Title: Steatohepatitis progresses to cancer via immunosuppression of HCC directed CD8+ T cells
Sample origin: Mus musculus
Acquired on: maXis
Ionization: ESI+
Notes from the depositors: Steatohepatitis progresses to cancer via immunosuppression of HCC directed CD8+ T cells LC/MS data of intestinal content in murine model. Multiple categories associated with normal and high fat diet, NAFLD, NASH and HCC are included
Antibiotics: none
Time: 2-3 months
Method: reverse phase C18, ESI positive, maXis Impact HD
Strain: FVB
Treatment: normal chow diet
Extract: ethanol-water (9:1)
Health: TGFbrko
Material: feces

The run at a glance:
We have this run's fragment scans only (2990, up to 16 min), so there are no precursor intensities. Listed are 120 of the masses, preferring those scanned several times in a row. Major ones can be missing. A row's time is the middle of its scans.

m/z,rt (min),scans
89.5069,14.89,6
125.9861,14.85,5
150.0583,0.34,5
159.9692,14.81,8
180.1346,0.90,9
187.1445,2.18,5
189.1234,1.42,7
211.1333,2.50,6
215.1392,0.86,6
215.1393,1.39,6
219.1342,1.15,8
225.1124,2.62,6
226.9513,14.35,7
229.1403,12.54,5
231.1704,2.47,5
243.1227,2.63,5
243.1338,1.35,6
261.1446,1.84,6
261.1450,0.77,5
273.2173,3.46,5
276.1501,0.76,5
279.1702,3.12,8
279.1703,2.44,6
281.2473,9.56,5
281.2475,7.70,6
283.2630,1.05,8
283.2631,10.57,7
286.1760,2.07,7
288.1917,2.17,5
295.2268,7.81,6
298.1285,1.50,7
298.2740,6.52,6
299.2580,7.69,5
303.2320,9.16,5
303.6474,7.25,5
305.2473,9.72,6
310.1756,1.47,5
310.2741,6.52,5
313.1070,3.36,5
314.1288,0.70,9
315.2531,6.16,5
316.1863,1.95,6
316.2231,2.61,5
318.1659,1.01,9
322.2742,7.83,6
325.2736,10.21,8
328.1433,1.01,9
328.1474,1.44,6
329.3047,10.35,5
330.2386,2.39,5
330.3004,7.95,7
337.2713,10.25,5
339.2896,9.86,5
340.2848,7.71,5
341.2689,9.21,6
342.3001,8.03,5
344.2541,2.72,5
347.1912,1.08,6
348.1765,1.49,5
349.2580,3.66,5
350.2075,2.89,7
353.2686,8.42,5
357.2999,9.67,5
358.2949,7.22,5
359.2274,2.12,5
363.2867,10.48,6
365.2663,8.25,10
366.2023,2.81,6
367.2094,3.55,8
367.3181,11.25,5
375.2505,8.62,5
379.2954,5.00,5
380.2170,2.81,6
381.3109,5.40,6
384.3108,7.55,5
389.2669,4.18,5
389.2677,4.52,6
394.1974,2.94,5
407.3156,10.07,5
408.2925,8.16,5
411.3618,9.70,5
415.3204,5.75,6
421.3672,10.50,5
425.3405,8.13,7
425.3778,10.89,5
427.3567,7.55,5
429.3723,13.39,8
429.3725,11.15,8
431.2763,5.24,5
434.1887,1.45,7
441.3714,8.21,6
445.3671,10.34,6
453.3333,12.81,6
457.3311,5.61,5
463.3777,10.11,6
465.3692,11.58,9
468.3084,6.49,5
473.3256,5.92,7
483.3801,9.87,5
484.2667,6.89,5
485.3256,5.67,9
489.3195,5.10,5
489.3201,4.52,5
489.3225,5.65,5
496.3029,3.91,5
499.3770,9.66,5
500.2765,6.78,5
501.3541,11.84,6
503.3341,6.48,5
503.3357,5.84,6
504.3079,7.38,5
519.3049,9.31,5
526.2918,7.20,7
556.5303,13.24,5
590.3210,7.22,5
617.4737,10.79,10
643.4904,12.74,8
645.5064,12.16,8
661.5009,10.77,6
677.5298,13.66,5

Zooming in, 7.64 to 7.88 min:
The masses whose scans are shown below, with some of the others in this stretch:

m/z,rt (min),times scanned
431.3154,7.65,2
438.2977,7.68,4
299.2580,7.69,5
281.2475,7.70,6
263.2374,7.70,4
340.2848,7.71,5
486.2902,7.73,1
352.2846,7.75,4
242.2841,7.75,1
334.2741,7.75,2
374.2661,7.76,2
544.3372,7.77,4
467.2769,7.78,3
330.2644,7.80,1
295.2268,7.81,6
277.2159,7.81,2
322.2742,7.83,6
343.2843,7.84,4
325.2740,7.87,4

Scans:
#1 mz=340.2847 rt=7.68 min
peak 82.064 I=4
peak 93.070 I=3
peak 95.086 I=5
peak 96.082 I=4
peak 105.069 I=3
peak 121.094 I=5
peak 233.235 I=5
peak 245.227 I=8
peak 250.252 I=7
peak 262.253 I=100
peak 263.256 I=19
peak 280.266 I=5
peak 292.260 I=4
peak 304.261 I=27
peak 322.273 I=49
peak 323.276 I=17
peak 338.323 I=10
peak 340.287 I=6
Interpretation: Likely the lipid Cer 20:2;O2 (C20H37NO3, [M+H]+). This scan alone may not settle the call.
Peak formulas, by exact mass:
95.086: C7H11+
245.227: C18H29+
250.252: C17H32N+ (C3H6O3 lost)
262.253: C18H32N+ (C2H6O3 lost)
322.273: C20H36NO2+ (H2O lost)
340.287: C20H38NO3+ (precursor)

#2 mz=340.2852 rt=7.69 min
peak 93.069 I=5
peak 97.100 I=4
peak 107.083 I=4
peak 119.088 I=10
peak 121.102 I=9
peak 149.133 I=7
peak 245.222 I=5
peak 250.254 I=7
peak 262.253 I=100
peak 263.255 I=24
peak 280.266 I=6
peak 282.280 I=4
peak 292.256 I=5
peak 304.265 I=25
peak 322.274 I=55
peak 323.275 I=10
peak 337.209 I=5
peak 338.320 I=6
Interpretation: Tentatively the lipid Cer 20:2;O2 (C20H37NO3, [M+H]+). This scan alone may not settle the call.
Peak formulas, by exact mass:
121.102: C9H13+
149.133: C11H17+
250.254: C17H32N+ (C3H6O3 lost)
262.253: C18H32N+ (C2H6O3 lost)
282.280: C18H36NO+ (C2H2O2 lost)
304.265: C20H34NO+ (2 H2O lost)
322.274: C20H36NO2+ (H2O lost)

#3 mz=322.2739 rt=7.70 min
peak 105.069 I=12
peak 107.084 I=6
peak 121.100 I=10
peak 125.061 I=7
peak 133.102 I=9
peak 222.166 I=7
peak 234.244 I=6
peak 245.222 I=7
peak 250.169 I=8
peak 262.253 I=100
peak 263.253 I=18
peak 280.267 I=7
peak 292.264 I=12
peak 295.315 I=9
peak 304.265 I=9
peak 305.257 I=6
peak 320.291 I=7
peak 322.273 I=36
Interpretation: Ion formula C20H36NO2+; adduct and structure open.
Peak formulas, by exact mass:
121.100: C9H13+
125.061: C7H9O2+
262.253: C18H32N+ (C2H4O2 lost)
292.264: C19H34NO+ (CH2O lost)
304.265: C20H34NO+ (H2O lost)
322.273: C20H36NO2+ (precursor)

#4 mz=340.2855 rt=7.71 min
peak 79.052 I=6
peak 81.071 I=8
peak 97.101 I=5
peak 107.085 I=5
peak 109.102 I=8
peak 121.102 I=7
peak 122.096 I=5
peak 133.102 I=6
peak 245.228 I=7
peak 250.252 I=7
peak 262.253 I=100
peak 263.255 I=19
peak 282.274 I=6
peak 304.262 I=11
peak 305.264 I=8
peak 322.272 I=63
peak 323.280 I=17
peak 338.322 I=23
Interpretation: Likely the lipid Cer 20:2;O2 (C20H37NO3, [M+H]+).

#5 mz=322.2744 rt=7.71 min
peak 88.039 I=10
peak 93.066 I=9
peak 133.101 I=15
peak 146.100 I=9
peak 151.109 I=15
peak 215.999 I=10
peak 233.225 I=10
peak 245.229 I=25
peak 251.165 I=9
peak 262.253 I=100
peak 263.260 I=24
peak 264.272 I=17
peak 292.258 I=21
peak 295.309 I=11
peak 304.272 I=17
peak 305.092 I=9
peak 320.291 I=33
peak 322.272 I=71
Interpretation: Ion formula C20H36NO2+; adduct and structure open.
Peak formulas, by exact mass:
88.039: C3H6NO2+
133.101: C10H13+
233.225: C17H29+ (C3H7NO2 lost)
262.253: C18H32N+ (C2H4O2 lost)
322.272: C20H36NO2+ (precursor)

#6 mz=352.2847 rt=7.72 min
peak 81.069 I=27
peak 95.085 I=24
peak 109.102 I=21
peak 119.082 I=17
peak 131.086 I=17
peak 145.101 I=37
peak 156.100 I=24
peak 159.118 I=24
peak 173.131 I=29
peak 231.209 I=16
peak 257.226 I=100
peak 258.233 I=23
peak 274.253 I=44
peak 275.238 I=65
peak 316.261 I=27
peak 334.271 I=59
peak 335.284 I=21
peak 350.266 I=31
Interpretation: Ion C21H38NO3+, likely [M+H]+ of C21H37NO3; structure open.
Peak formulas, by exact mass:
81.069: C6H9+
95.085: C7H11+
109.102: C8H13+
131.086: C10H11+
145.101: C11H13+
159.118: C12H15+
257.226: C19H29+
274.253: C19H32N+ (C2H6O3 lost)
275.238: C19H31O+ (C2H7NO2 lost)
335.284: C21H37NO2+•

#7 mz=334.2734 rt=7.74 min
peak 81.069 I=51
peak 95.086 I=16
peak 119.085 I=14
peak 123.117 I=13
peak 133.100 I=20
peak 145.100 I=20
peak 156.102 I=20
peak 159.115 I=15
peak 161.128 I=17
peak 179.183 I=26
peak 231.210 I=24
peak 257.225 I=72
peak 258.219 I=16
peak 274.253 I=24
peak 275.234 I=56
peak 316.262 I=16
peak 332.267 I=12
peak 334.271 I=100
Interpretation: Precursor loses C2H4O2 to 274.253. By mass alone: 156.102 C8H14NO2+, 123.117 C9H15+, 119.085 C9H11+, 95.086 C7H11+.

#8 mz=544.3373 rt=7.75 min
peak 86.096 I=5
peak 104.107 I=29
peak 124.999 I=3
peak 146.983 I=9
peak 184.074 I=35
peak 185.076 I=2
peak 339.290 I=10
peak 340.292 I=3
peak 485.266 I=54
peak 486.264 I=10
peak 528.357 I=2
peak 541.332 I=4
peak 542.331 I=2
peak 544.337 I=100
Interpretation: Ion C26H52NNaO7P+, likely [M+Na]+ of C26H52NO7P; structure open. Class: Glycerophospholipids.
Peak formulas, by exact mass:
86.096: C5H12N+
104.107: C5H14NO+
146.983: C4H4O4P+
339.290: C21H39O3+
485.266: C23H43NaO7P+ (C3H9N lost)
544.337: C26H52NNaO7P+ (precursor)

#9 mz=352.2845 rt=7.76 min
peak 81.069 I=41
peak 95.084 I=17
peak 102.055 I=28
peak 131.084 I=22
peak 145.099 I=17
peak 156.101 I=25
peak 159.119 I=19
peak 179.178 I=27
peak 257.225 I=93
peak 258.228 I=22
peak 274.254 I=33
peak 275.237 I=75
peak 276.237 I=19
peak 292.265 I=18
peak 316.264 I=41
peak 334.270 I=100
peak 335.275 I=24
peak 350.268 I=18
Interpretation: Ion C21H38NO3+, likely [M+H]+ of C21H37NO3; structure open.

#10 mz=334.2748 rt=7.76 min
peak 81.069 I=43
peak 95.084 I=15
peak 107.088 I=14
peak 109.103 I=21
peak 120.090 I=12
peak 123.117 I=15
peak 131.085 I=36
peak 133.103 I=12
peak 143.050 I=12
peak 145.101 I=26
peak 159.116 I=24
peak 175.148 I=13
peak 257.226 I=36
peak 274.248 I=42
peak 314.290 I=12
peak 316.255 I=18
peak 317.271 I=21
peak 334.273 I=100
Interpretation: Ion formula probably C21H36NO2+.

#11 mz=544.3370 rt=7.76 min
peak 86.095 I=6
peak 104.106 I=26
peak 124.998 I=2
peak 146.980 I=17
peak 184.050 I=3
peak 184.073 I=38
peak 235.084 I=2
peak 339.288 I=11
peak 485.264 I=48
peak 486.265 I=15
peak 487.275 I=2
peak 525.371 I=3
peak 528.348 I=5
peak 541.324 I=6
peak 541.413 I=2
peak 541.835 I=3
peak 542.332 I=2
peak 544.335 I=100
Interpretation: Ion C26H52NNaO7P+, likely [M+Na]+ of C26H52NO7P; structure open. Class: Glycerophospholipids.
Peak formulas, by exact mass:
104.106: C5H14NO+
485.264: C23H43NaO7P+ (C3H9N lost)
544.335: C26H52NNaO7P+ (precursor)

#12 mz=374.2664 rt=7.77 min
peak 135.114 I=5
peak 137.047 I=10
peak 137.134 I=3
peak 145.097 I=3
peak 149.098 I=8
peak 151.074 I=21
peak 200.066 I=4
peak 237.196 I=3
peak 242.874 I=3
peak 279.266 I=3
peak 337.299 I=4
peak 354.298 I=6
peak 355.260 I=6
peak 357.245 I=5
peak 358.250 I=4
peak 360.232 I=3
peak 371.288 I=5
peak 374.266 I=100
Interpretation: Comes out with scan 6, and the two masses fit one molecule, C21H37NO3, as [M+H]+ there and [M+Na]+ here. From this scan alone: By mass alone: 145.097 C6H13N2O2+.

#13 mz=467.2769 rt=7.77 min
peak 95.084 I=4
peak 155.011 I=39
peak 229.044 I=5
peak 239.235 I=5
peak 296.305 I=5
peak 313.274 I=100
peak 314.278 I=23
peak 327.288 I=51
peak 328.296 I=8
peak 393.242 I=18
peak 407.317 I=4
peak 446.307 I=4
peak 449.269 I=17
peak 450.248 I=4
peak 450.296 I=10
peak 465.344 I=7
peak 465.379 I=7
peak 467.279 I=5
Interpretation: Tentatively the lipid LPG 16:0 (C22H45O9P, [M+H-H2O]+).
Peak formulas, by exact mass:
155.011: C3H8O5P+
313.274: C19H37O3+
327.288: C20H39O3+
393.242: C19H38O6P+ (C3H6O2 lost)
449.269: C22H42O7P+ (H2O lost)
467.279: C22H44O8P+ (precursor)

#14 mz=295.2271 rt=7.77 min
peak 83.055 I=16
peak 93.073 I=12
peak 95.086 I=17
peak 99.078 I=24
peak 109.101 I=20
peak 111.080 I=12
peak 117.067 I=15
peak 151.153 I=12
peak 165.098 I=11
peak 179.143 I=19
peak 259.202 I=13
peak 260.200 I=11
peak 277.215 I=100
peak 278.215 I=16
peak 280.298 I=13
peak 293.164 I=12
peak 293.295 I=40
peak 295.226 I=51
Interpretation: Ion formula C18H31O3+; adduct and structure open.

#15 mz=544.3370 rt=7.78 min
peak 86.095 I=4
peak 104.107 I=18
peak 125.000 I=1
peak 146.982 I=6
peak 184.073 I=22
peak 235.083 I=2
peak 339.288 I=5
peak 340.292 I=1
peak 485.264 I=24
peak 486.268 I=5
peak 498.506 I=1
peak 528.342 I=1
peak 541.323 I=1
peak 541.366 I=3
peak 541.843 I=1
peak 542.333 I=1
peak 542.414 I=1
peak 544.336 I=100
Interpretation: Ion formula C26H52NNaO7P+; adduct and structure open. Class: Glycerophospholipids.
Peak formulas, by exact mass:
104.107: C5H14NO+
146.982: C2H5NaO4P+
485.264: C23H43NaO7P+ (C3H9N lost)
544.336: C26H52NNaO7P+ (precursor)

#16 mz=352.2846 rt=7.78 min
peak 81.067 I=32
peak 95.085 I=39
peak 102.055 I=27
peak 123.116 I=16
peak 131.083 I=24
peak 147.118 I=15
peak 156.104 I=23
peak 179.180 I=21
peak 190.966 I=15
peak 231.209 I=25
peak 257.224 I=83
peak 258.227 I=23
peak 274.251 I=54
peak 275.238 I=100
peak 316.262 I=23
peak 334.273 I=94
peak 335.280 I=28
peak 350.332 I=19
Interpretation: Ion C21H38NO3+, likely [M+H]+ of C21H37NO3; structure open.
Peak formulas, by exact mass:
95.085: C7H11+
102.055: C4H8NO2+
147.118: C11H15+
179.180: C13H23+
275.238: C19H31O+ (C2H7NO2 lost)
316.262: C21H34NO+ (2 H2O lost)
334.273: C21H36NO2+ (H2O lost)

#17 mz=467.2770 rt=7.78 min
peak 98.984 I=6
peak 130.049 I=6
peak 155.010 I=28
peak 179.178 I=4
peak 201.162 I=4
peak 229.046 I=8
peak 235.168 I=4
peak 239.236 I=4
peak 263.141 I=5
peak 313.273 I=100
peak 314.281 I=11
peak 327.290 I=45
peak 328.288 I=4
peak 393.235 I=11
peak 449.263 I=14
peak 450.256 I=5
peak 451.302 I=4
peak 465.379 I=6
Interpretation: Ion formula C22H44O8P+; adduct and structure open. Class: Glycerophospholipids.
Peak formulas, by exact mass:
98.984: H4O4P+
155.010: C3H8O5P+
239.236: C16H31O+
263.141: C12H24O4P+
313.273: C19H37O3+
327.290: C20H39O3+

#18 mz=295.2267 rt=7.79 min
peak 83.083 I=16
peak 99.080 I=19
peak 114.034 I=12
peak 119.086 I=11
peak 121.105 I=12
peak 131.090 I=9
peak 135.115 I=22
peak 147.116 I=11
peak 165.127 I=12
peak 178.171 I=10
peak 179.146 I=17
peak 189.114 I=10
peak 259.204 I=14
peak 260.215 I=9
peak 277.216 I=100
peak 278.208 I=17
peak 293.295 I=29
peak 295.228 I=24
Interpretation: Ion formula C18H31O3+; adduct and structure open.

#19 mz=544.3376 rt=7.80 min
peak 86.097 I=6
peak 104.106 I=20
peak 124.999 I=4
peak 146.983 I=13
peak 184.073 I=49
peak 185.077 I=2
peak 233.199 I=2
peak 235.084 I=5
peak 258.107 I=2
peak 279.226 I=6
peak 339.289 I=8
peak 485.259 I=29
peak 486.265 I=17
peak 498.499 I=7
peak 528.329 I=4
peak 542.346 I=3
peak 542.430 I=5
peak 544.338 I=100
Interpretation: Ion formula C26H52NNaO7P+; adduct and structure open. This scan alone may not settle the call.

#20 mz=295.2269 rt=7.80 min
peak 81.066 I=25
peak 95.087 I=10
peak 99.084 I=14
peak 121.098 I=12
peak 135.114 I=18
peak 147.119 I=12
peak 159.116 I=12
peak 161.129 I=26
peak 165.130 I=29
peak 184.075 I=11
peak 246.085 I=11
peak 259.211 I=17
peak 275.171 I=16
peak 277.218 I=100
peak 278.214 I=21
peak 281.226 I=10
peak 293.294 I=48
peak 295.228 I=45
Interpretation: Ion formula C18H31O3+; adduct and structure open. Much of the strong signal is not assigned to this ion.

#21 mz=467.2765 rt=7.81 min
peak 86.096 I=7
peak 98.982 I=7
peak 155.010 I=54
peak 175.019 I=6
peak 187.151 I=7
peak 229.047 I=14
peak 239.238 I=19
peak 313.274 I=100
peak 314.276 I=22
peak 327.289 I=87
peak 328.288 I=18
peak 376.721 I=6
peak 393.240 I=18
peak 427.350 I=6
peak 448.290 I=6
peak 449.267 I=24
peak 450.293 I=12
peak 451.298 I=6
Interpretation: Ion formula C22H44O8P+; adduct and structure open. Class: Glycerophospholipids.
Peak formulas, by exact mass:
155.010: C3H8O5P+
229.047: C6H14O7P+
239.238: C16H31O+
313.274: C19H37O3+
327.289: C20H39O3+
393.240: C19H38O6P+ (C3H6O2 lost)
449.267: C22H42O7P+ (H2O lost)

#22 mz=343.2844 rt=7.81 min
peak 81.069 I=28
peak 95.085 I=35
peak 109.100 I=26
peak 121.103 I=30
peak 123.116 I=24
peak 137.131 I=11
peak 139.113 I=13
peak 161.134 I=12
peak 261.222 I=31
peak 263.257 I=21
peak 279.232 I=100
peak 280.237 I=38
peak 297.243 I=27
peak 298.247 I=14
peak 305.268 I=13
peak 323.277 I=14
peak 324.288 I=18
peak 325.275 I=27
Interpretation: Ion formula C20H39O4+; adduct and structure open. This scan alone may not settle the call.
Possible structures for C20H38O4 [M+H]+ (probability):
18-ethoxy-18-oxooctadecanoic acid, CCOC(=O)CCCCCCCCCCCCCCCCC(=O)O (0.07)
Dimethyl octadecanedioate, COC(=O)CCCCCCCCCCCCCCCCC(=O)OC (0.05)
something else (0.88)
Peak formulas, by exact mass:
81.069: C6H9+
95.085: C7H11+
123.116: C9H15+
261.222: C18H29O+
279.232: C18H31O2+
297.243: C18H33O3+ (C2H6O lost)
305.268: C17H37O4+ (C3H2 lost)
325.275: C20H37O3+ (H2O lost)

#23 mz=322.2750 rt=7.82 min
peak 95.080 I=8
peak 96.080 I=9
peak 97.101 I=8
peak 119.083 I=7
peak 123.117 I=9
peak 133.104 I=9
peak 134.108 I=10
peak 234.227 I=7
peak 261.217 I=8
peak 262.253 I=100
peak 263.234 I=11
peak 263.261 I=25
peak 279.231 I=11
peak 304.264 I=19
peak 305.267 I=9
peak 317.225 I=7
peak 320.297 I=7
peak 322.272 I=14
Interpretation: Ion formula C20H36NO2+; adduct and structure open.
Peak formulas, by exact mass:
96.080: C6H10N+
97.101: C7H13+
123.117: C9H15+
262.253: C18H32N+ (C2H4O2 lost)
279.231: C18H31O2+ (C2H5N lost)
304.264: C20H34NO+ (H2O lost)
322.272: C20H36NO2+ (precursor)

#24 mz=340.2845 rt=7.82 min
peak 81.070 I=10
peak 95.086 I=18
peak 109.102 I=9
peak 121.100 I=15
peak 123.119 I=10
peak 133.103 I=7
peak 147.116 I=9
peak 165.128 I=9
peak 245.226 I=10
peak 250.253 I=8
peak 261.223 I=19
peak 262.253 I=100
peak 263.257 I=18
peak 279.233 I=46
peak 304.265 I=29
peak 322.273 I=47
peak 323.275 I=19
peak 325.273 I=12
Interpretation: Likely the lipid Cer 20:2;O2 (C20H37NO3, [M+H]+).
Peak formulas, by exact mass:
81.070: C6H9+
95.086: C7H11+
109.102: C8H13+
147.116: C11H15+
245.226: C18H29+
250.253: C17H32N+ (C3H6O3 lost)
261.223: C18H29O+
262.253: C18H32N+ (C2H6O3 lost)
279.233: C18H31O2+ (C2H7NO lost)
304.265: C20H34NO+ (2 H2O lost)
322.273: C20H36NO2+ (H2O lost)

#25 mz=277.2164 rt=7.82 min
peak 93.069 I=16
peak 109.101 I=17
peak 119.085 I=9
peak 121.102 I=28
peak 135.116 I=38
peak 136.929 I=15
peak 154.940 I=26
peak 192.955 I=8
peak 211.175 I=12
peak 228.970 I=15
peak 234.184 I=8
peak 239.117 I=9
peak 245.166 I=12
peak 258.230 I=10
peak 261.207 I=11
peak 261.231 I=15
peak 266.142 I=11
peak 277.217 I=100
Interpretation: Ion formula C18H29O2+; adduct and structure open.

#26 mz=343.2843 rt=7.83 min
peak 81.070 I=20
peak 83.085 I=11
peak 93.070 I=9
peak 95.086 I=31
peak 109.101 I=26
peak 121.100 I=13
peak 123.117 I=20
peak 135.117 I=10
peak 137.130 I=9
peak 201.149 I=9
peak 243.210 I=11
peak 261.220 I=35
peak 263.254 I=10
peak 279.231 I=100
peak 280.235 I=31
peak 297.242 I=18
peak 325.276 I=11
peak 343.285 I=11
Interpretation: Ion C20H39O4+, likely [M+H]+ of C20H38O4; structure open. Class: Fatty Acyls.
Peak formulas, by exact mass:
81.070: C6H9+
83.085: C6H11+
93.070: C7H9+
95.086: C7H11+
109.101: C8H13+
121.100: C9H13+
123.117: C9H15+
135.117: C10H15+
201.149: C11H21O3+
243.210: C18H27+
261.220: C18H29O+
279.231: C18H31O2+
297.242: C18H33O3+ (C2H6O lost)
343.285: C20H39O4+ (precursor)

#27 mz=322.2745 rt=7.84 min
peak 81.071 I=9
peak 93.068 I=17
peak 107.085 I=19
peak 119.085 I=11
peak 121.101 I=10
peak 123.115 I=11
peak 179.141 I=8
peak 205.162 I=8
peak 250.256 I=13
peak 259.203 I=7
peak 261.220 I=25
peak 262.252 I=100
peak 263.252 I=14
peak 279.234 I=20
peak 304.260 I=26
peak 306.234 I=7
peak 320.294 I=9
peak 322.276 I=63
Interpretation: Ion formula C20H36NO2+; adduct and structure open.
Peak formulas, by exact mass:
107.085: C8H11+
119.085: C9H11+
121.101: C9H13+
261.220: C18H29O+ (C2H7NO lost)
262.252: C18H32N+ (C2H4O2 lost)
322.276: C20H36NO2+ (precursor)

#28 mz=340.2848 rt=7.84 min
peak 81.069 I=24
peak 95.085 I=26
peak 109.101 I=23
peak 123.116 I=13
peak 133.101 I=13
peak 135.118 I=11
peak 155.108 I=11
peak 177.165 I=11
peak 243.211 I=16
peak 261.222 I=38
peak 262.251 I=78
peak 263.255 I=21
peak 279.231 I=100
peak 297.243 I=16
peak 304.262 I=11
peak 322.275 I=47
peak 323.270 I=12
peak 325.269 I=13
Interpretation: Likely the lipid Cer 20:2;O2 (C20H37NO3, [M+H]+).
Peak formulas, by exact mass:
81.069: C6H9+
95.085: C7H11+
109.101: C8H13+
133.101: C10H13+
135.118: C10H15+
243.211: C18H27+
261.222: C18H29O+
279.231: C18H31O2+ (C2H7NO lost)
297.243: C18H33O3+ (C2H5N lost)
304.262: C20H34NO+ (2 H2O lost)
322.275: C20H36NO2+ (H2O lost)

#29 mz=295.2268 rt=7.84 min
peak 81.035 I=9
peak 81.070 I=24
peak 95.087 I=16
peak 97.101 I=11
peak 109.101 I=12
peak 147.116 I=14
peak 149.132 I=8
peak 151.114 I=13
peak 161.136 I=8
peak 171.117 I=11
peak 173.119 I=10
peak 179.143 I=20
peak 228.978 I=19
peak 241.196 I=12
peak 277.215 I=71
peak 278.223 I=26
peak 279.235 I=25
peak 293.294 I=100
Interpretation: Ion formula C18H31O3+; adduct and structure open.

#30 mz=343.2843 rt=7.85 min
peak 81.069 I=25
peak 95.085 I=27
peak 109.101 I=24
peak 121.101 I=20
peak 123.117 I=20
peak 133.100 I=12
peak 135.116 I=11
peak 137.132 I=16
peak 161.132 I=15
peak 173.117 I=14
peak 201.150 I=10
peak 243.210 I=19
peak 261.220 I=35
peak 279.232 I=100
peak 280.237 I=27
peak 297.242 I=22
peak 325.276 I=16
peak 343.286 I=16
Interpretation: Ion C20H39O4+, likely [M+H]+ of C20H38O4; structure open. Class: Fatty Acyls.
Peak formulas, by exact mass:
81.069: C6H9+
95.085: C7H11+
109.101: C8H13+
121.101: C9H13+
123.117: C9H15+
133.100: C10H13+
135.116: C10H15+
137.132: C10H17+
161.132: C12H17+
173.117: C9H17O3+
243.210: C18H27+
279.232: C18H31O2+
297.242: C18H33O3+ (C2H6O lost)
343.286: C20H39O4+ (precursor)

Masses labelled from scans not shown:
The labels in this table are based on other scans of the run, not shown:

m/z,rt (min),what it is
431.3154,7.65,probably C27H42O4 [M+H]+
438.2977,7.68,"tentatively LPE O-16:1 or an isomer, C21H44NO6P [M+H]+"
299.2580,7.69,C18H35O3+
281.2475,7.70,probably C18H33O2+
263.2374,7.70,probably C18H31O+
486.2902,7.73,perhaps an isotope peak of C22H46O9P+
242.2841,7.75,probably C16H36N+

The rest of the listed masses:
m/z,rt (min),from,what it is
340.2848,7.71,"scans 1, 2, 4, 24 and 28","likely Cer 20:2;O2, C20H37NO3 [M+H]+"
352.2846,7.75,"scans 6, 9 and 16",probably C21H37NO3 [M+H]+
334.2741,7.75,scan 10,tentatively C21H36NO2+
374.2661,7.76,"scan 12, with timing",probably [M+Na]+ of the molecule that gives 352.2846 (C21H37NO3)
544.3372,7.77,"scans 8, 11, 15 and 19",probably C26H52NO7P [M+Na]+
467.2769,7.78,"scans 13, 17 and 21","tentatively LPG 16:0, C22H45O9P [M+H-H2O]+"
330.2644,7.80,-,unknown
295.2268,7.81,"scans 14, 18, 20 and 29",probably C18H31O3+
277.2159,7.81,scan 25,probably C18H29O2+
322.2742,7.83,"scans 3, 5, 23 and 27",C20H36NO2+
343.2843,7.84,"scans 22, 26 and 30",probably C20H38O4 [M+H]+
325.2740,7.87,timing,probably [M+H-H2O]+ of the molecule that gives 343.2843 (C20H38O4)

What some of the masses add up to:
- At 7.75 min, 2 masses probably come from one molecule, C21H37NO3: 352.2846 [M+H]+ and 374.2661 [M+Na]+.
- At 7.84 min, 2 masses probably come from one molecule, C20H38O4: 343.2843 [M+H]+ and 325.2740 [M+H-H2O]+.